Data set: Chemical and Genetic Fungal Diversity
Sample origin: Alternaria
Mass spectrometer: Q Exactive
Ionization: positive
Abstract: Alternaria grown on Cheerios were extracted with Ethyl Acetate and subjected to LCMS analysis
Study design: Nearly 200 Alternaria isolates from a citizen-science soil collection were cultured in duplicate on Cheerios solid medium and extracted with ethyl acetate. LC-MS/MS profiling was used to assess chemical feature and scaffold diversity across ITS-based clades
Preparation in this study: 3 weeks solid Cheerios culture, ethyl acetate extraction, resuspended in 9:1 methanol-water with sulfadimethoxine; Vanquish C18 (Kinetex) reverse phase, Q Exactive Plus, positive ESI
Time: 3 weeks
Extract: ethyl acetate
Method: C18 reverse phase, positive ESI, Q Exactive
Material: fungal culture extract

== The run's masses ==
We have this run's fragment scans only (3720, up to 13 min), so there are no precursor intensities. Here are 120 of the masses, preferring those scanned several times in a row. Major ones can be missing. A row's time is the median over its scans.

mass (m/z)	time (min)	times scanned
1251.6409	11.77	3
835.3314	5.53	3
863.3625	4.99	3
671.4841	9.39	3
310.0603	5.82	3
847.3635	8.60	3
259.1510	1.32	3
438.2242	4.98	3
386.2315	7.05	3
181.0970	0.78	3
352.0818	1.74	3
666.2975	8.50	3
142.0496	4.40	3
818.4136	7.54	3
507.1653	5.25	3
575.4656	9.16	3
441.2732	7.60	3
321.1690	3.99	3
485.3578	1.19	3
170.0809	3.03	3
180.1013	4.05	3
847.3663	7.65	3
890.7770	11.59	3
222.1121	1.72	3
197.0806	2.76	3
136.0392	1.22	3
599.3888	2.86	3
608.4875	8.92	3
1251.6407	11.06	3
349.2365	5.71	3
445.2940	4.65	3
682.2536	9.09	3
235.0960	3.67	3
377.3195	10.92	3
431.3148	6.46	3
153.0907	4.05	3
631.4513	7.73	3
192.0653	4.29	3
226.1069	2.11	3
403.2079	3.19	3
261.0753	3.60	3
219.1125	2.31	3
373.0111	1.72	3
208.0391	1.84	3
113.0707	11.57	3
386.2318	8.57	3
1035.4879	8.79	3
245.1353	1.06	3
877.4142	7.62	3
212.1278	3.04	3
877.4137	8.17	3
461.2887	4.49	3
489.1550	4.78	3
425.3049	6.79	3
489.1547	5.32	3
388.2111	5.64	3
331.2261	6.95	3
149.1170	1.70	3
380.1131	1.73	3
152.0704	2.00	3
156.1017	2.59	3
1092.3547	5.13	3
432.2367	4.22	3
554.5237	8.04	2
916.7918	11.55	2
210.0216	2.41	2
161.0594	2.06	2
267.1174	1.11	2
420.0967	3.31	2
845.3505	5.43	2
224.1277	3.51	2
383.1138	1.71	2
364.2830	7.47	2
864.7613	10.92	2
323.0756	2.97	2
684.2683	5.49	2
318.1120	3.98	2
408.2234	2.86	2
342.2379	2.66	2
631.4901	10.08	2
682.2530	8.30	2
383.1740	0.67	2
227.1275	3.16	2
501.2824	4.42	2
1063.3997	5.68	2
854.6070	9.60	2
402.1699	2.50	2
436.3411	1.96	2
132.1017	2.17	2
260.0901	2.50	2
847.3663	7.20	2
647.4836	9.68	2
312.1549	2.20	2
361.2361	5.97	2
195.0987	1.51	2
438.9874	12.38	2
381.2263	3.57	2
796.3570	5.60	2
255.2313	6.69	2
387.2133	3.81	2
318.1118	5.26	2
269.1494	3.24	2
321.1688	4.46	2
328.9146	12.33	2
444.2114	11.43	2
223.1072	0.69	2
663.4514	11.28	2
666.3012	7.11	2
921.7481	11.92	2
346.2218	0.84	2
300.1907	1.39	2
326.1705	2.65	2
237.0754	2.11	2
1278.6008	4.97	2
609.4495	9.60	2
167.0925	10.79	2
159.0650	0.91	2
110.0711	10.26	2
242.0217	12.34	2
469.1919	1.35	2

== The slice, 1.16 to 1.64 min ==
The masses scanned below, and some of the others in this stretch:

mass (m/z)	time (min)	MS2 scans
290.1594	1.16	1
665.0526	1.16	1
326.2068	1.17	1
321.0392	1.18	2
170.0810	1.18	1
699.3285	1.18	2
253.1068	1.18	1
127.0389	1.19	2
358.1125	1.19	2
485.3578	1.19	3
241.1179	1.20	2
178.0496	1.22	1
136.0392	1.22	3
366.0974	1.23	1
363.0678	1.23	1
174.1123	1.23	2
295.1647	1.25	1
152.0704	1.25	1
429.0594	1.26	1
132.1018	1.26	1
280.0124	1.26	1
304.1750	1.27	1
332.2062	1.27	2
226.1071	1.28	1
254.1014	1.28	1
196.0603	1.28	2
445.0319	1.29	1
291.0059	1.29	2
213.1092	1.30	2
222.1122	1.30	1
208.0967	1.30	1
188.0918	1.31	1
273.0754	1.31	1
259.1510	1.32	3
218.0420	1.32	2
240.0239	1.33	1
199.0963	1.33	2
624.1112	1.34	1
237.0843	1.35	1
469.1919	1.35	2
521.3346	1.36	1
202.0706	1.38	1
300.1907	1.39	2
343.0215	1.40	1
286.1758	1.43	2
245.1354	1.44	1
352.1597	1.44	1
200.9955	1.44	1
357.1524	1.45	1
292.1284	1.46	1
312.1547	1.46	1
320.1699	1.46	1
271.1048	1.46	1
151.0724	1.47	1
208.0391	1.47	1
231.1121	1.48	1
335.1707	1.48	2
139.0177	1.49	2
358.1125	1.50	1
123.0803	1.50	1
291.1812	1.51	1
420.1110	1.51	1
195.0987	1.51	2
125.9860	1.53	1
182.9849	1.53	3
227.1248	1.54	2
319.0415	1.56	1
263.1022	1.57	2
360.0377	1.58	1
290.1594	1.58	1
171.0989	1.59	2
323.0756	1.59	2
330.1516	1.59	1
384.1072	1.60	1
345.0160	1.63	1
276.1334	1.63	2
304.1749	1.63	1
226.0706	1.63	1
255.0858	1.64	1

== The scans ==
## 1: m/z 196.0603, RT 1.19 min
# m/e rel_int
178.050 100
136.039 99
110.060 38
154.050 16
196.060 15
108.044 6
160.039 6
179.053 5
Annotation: Likely formula C9H9NO4 ([M+H]+, ion C9H10NO4+). Confidence 1.00.
Peak formulas, by exact mass:
196.060 C9H10NO4+ precursor
178.050 C9H8NO3+
160.039 C9H6NO2+
154.050 C7H8NO3+
136.039 C7H6NO2+
110.060 C6H8NO+
108.044 C6H6NO+

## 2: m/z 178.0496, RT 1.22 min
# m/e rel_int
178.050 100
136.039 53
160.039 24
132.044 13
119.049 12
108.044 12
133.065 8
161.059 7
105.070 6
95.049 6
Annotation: Elutes with scan 1, and together they fit one molecule, C9H9NO4, as [M+H]+ there and [M+H-H2O]+ here. The ion is then C9H8NO3+.
Peak formulas, by exact mass:
178.050 C9H8NO3+ precursor
160.039 C9H6NO2+
136.039 C7H6NO2+
132.044 C8H6NO+
119.049 C8H7O+
108.044 C6H6NO+
95.049 C6H7O+

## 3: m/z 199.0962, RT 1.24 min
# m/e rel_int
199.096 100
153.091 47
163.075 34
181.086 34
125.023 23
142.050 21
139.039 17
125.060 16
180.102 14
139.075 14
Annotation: C10H15O4+ fits the precursor's mass; [M+H]+ of C10H14O4. Structure not assigned.
Peak formulas, by exact mass:
199.096 C10H15O4+ precursor
181.086 C10H13O3+
163.075 C10H11O2+
153.091 C9H13O2+
139.075 C8H11O2+
139.039 C7H7O3+
125.060 C7H9O2+
125.023 C6H5O3+

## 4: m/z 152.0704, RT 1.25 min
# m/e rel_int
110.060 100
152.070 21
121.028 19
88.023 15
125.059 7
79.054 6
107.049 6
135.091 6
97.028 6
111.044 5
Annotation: Ion formula C8H10NO2+; adduct and structure open. Confidence 1.00.
Peak formulas, by exact mass:
152.070 C8H10NO2+ precursor
125.059 C7H9O2+
121.028 C7H5O2+
111.044 C6H7O2+
110.060 C6H8NO+
107.049 C7H7O+
97.028 C5H5O2+
79.054 C6H7+

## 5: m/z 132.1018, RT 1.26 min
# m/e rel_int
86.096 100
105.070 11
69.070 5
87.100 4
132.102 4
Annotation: Likely formula C6H13NO2 ([M+H]+, ion C6H14NO2+). Confidence 1.00. Likely class: Carboxylic acids and derivatives.
Candidates for C6H13NO2 [M+H]+, with the chance of each:
Leucine, CC(C)CC(N)C(=O)O, p=0.15
Isoleucine, CCC(C)C(N)C(=O)O, p=0.04
Norleucine, CCCCC(N)C(=O)O, p=0.04
other, p=0.77
Peak formulas, by exact mass:
132.102 C6H14NO2+ precursor
86.096 C5H12N+
69.070 C5H9+

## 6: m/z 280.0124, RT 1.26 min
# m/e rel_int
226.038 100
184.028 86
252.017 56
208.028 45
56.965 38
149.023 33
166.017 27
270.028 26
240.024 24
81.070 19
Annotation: Losses from the precursor: CO to 252.017. No formula scored well. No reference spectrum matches.

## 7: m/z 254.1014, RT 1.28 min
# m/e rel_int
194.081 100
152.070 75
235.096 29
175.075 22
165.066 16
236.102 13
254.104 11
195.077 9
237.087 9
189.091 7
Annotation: Losses from the precursor: C2H4O2 to 194.081. Fragments with one fitting formula: 152.070 C8H10NO2+. Tentative formulas, best first: C12H16NO5+, score 0.26. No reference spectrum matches.

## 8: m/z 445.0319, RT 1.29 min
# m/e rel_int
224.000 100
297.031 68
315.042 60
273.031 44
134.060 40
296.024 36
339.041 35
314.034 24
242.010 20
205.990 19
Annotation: No formula scored well. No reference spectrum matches.

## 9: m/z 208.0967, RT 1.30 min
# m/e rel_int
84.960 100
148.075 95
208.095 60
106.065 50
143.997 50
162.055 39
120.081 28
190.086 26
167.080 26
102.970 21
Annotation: Likely formula C11H13NO3 ([M+H]+, ion C11H14NO3+). Confidence 0.78.
Candidates for C11H13NO3 [M+H]+, with the chance of each:
3-(4-acetamidophenyl)propanoic acid, CC(=O)Nc1ccc(CCC(=O)O)cc1, p=0.09
3-(3-acetamidophenyl)propanoic acid, CC(=O)Nc1cccc(CCC(=O)O)c1, p=0.05
7,8-dihydro-5H-pyrano[4,3-b]pyridin-7-ylmethyl acetate, CC(=O)OCC1Cc2ncccc2CO1, p=0.04
other, p=0.82
Peak formulas, by exact mass:
208.095 C11H14NO3+ precursor
190.086 C11H12NO2+
162.055 C9H8NO2+
148.075 C9H10NO+
120.081 C8H10N+
106.065 C7H8N+

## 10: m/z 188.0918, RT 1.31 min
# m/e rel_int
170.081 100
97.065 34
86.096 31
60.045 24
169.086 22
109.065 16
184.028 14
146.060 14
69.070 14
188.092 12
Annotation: Ion formula C8H14NO4+; adduct and structure open. Confidence 0.97.
Peak formulas, by exact mass:
188.092 C8H14NO4+ precursor
170.081 C8H12NO3+
109.065 C7H9O+
97.065 C6H9O+
86.096 C5H12N+
69.070 C5H9+
60.045 C2H6NO+

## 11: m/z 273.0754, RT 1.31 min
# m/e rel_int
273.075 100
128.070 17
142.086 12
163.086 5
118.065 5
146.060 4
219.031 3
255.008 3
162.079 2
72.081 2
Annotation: Best ion formula, uncertain: C15H13O5+. A better scan would help confirm this.

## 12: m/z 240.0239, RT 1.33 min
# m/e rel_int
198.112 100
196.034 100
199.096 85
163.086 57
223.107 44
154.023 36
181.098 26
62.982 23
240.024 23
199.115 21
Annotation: Elutes with scan 1, and the two masses fit one molecule, C9H9NO4, as [M+H]+ there and [M+2Na-H]+ here. Without that clue: Losses from the precursor: CO2 to 196.034, C3H2O3 to 154.023. No formula scored well. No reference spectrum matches.

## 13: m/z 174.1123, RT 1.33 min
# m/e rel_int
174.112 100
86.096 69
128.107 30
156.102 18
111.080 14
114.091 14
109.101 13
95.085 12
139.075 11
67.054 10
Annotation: Likely formula C8H15NO3 ([M+H]+, ion C8H16NO3+). Confidence 0.85.
Candidates for C8H15NO3 [M+H]+, with the chance of each:
N-acetyl-l-leucine, CC(=O)NC(CC(C)C)C(=O)O, p=0.17
other, p=0.83
Peak formulas, by exact mass:
174.112 C8H16NO3+ precursor
156.102 C8H14NO2+
139.075 C8H11O2+
128.107 C7H14NO+
114.091 C6H12NO+
111.080 C7H11O+
95.085 C7H11+
86.096 C5H12N+
67.054 C5H7+

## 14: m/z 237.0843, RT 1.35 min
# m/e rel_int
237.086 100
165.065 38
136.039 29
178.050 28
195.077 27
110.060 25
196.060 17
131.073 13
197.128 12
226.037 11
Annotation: Likely formula C9H14N2O4 ([M+Na]+, ion C9H14N2NaO4+). Another ion of the same compound would help confirm this. Confidence 0.77.
Peak formulas, by exact mass:
237.086 C9H14N2NaO4+ precursor
196.060 C9H10NO4+
195.077 C9H11N2O3+
178.050 C9H8NO3+
165.065 C8H9N2O2+
136.039 C7H6NO2+
110.060 C6H8NO+

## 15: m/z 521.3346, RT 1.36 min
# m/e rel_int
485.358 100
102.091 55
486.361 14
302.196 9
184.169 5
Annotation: Best ion formula, uncertain: C30H46N2NaO4+. Another ion of the same compound would help confirm this. Much of the strong signal is not assigned to this ion.

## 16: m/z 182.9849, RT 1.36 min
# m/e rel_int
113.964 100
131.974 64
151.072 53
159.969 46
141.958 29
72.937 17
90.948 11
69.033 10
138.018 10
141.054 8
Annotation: Likely iron adduct ion: FeC5H7N2O2+. A better scan would help confirm this. Confidence 0.92.

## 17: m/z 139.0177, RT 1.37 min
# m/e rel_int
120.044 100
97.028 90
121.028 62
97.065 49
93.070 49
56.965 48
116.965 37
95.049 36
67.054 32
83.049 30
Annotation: No formula scored well. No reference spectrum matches.

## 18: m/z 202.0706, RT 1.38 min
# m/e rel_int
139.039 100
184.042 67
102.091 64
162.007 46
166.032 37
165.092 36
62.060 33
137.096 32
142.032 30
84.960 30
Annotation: Ion formula C8H12NO5+; adduct and structure open.

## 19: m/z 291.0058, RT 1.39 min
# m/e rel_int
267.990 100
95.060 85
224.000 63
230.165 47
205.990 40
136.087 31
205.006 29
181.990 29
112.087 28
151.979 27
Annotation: Likely iron adduct ion: FeC11H11N2O4+. A better scan would help confirm this. Confidence 0.88.

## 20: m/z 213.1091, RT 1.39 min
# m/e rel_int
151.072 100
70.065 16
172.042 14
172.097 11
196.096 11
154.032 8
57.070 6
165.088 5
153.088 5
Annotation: Fragments with one fitting formula: 172.097 C8H14NO3+, 70.065 C4H8N+, 57.070 C4H9+. Often a marker: 70.065 (proline immonium); isomers are possible. No formula scored well. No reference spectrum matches.

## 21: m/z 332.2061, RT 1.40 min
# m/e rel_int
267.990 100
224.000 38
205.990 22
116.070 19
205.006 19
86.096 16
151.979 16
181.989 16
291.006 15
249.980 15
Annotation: Best ion formula, uncertain: C16H30NO6+. A better scan would help confirm this. Much of the strong signal is not assigned to this ion.

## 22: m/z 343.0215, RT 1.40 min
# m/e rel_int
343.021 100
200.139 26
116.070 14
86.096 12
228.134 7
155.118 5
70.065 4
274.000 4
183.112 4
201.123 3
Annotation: Fragments with one fitting formula: 116.070 C5H10NO2+, 86.096 C5H12N+, 70.065 C4H8N+. Often a marker: 86.096 (leucine or isoleucine immonium), 70.065 (proline immonium); isomers are possible. No formula scored well. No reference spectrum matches.

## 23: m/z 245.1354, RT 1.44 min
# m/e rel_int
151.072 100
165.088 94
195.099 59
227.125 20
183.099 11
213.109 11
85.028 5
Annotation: Best ion formula, uncertain: C8H17N6O3+. Confidence 0.70.
Peak formulas, by exact mass:
227.125 C8H15N6O2+
213.109 C7H13N6O2+
195.099 C7H11N6O+
183.099 C6H11N6O+
165.088 C6H9N6+
85.028 C4H5O2+

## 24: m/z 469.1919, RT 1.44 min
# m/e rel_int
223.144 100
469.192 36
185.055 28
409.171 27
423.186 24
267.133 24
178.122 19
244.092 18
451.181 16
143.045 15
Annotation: Likely formula C20H28N4O9 ([M+H]+, ion C20H29N4O9+). Confidence 0.81.
Peak formulas, by exact mass:
469.192 C20H29N4O9+ precursor
451.181 C20H27N4O8+
423.186 C19H27N4O7+
409.171 C18H25N4O7+
267.133 C13H19N2O4+
244.092 C9H14N3O5+
223.144 C12H19N2O2+
185.055 C7H9N2O4+
178.122 C11H16NO+
143.045 C5H7N2O3+

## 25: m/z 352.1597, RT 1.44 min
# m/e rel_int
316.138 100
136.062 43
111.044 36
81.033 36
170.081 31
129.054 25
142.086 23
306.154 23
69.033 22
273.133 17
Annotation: Losses from the precursor: 2 H2O to 316.138, CH2O2 to 306.154. Fragments with one fitting formula: 170.081 C8H12NO3+, 142.086 C7H12NO2+, 136.062 C5H6N5+, 129.054 C6H9O3+, 111.044 C6H7O2+, 81.033 C5H5O+, 69.033 C4H5O+. Often a marker: 136.062 (protonated adenine); isomers are possible. No formula scored well. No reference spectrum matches.

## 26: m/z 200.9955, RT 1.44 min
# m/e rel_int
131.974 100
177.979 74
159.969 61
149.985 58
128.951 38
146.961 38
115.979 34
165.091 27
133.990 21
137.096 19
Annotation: Reads as inorganic or metal-containing ion. Confidence 0.80.

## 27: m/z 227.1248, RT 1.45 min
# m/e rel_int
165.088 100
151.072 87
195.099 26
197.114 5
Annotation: Losses from the precursor: CH4O to 195.099. Tentative formulas, best first: C10H20NaO4+, score 0.14. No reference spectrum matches.

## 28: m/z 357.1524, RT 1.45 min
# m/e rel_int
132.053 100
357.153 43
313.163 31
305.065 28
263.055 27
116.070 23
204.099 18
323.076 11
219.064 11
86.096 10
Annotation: Losses from the precursor: CO2 to 313.163. Fragments with one fitting formula: 116.070 C5H10NO2+, 86.096 C5H12N+. No formula scored well. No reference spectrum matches.

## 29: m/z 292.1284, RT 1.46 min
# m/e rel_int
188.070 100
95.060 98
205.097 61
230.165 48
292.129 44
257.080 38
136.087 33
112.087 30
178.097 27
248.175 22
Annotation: [M+H]+ of C14H17N3O4; a weak lead is NC(CO)C(=O)NC(Cc1c[nH]c2ccccc12)C(=O)O or something close to it. Confidence 0.64.
Peak formulas, by exact mass:
292.129 C14H18N3O4+ precursor
205.097 C11H13N2O2+
188.070 C11H10NO2+
178.097 C9H12N3O+
136.087 C7H10N3+
112.087 C5H10N3+
95.060 C5H7N2+

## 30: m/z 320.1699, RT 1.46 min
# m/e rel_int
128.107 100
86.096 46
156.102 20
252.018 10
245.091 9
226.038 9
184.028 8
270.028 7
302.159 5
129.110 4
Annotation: Likely formula C14H25NO7 ([M+H]+, ion C14H26NO7+). Confidence 0.76.
Peak formulas, by exact mass:
302.159 C14H24NO6+
156.102 C8H14NO2+
128.107 C7H14NO+
86.096 C5H12N+

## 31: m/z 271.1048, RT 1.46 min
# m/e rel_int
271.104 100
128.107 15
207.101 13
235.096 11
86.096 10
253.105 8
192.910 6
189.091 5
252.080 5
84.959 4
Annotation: Best ion formula, uncertain: C13H16N2NaO3+. Another ion of the same compound would help confirm this. Confidence 0.68.
Peak formulas, by exact mass:
271.104 C13H16N2NaO3+ precursor
207.101 C12H15O3+
189.091 C12H13O2+
128.107 C7H14NO+
86.096 C5H12N+

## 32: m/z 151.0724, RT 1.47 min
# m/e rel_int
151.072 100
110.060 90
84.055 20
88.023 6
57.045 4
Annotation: Best ion formula, uncertain: C7H12NaO2+. Another ion of the same compound would help confirm this.

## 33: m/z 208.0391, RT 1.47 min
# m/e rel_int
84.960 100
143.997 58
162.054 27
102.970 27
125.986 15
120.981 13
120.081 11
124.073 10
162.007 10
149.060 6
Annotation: Likely calcium adduct ion: CaC7H10N3O2+. Confidence 0.67.

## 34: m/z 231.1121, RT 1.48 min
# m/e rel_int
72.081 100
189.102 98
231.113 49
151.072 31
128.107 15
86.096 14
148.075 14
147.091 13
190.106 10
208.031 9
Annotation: Likely formula C13H14N2O2 ([M+H]+, ion C13H15N2O2+). Confidence 0.87.
Peak formulas, by exact mass:
231.113 C13H15N2O2+ precursor
189.102 C11H13N2O+
148.075 C9H10NO+
147.091 C9H11N2+
72.081 C4H10N+

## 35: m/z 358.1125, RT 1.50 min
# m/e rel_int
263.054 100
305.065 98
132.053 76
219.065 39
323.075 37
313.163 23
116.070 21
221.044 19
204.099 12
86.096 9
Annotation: Best ion formula, uncertain: C15H20NO9+. A better scan would help confirm this. Confidence 0.70.
Peak formulas, by exact mass:
323.075 C15H15O8+
305.065 C15H13O7+
263.054 C13H11O6+
221.044 C11H9O5+
219.065 C12H11O4+

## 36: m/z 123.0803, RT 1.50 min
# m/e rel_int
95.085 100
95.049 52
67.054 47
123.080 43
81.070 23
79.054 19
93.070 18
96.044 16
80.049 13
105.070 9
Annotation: Ion formula C8H11O+; adduct and structure open. Confidence 1.00.
Peak formulas, by exact mass:
123.080 C8H11O+ precursor
105.070 C8H9+
95.085 C7H11+
95.049 C6H7O+
93.070 C7H9+
81.070 C6H9+
79.054 C6H7+
67.054 C5H7+

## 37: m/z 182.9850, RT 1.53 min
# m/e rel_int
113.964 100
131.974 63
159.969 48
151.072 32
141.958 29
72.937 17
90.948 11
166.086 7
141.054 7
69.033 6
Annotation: Reads as inorganic or metal-containing ion. Confidence 0.80.

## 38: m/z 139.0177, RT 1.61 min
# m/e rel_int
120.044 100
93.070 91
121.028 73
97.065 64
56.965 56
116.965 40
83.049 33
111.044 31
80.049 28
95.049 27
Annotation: No formula scored well. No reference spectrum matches.

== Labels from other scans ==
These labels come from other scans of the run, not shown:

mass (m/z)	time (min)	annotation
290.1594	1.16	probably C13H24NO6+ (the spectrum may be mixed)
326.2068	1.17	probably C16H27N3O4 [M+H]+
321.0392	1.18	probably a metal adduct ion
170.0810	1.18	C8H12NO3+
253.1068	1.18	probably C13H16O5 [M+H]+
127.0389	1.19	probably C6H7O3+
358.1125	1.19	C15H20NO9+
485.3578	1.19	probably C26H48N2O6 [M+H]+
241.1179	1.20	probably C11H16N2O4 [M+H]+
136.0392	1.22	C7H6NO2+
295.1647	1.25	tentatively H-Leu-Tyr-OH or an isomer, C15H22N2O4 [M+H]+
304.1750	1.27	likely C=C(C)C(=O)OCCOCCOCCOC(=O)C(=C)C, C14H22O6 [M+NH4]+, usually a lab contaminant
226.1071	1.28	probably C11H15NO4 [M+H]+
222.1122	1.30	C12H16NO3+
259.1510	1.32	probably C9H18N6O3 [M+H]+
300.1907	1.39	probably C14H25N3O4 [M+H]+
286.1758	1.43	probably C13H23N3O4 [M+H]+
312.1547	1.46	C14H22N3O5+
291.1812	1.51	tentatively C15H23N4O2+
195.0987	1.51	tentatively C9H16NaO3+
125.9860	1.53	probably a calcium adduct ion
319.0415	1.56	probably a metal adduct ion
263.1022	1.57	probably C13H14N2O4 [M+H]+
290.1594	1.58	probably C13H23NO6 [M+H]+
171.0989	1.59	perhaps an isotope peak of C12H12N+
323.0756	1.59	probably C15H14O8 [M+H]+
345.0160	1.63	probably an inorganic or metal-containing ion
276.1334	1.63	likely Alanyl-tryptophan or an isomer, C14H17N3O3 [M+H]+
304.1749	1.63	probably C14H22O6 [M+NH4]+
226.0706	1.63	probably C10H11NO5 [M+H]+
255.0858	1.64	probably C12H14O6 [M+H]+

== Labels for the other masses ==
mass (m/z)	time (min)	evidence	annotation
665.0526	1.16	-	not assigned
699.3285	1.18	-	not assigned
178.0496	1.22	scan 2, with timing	probably [M+H-H2O]+ of the molecule that gives 196.0603 (C9H9NO4)
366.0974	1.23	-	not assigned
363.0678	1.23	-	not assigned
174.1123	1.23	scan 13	probably C8H15NO3 [M+H]+
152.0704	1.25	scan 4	C8H10NO2+
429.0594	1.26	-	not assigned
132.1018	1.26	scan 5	probably C6H13NO2 [M+H]+
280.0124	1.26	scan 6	not assigned
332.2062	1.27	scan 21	tentatively C16H30NO6+ (the spectrum may be mixed)
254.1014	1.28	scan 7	not assigned
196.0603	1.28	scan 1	probably C9H9NO4 [M+H]+
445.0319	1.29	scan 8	not assigned
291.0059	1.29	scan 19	probably an iron adduct ion
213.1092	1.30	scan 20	not assigned
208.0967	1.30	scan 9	probably C11H13NO3 [M+H]+
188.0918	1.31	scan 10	C8H14NO4+
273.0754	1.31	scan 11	tentatively C15H13O5+
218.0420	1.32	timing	probably [M+Na]+ of the molecule that gives 196.0603 (C9H9NO4)
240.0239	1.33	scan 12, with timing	probably [M+2Na-H]+ of the molecule that gives 196.0603 (C9H9NO4)
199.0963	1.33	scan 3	probably C10H14O4 [M+H]+
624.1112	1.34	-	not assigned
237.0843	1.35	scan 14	probably C9H14N2O4 [M+Na]+
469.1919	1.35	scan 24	probably C20H28N4O9 [M+H]+
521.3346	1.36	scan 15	tentatively C30H46N2NaO4+ (the spectrum may be mixed)
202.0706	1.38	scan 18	probably C8H12NO5+
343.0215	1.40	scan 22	not assigned
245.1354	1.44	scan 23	tentatively C8H17N6O3+
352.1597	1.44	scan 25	not assigned
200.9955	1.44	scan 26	probably an inorganic or metal-containing ion
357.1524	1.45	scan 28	not assigned
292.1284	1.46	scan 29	tentatively NC(CO)C(=O)NC(Cc1c[nH]c2ccccc12)C(=O)O or an isomer, C14H17N3O4 [M+H]+
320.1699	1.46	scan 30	probably C14H25NO7 [M+H]+
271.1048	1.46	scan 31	tentatively C13H16N2NaO3+
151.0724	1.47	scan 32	tentatively C7H12NaO2+
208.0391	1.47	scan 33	probably a calcium adduct ion
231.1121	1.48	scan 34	probably C13H14N2O2 [M+H]+
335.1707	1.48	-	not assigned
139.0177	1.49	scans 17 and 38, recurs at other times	not assigned (perhaps background, or a peak's tail)
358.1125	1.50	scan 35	tentatively C15H20NO9+
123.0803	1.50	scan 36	C8H11O+
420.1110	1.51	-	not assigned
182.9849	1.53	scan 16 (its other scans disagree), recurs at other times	probably an iron adduct ion (perhaps background, or a peak's tail)
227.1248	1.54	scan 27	not assigned
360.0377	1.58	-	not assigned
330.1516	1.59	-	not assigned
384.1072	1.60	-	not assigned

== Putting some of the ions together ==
- At 1.28 min, 4 masses probably come from one molecule, C9H9NO4: 196.0603 [M+H]+, 218.0420 [M+Na]+, 178.0496 [M+H-H2O]+ and 240.0239 [M+2Na-H]+.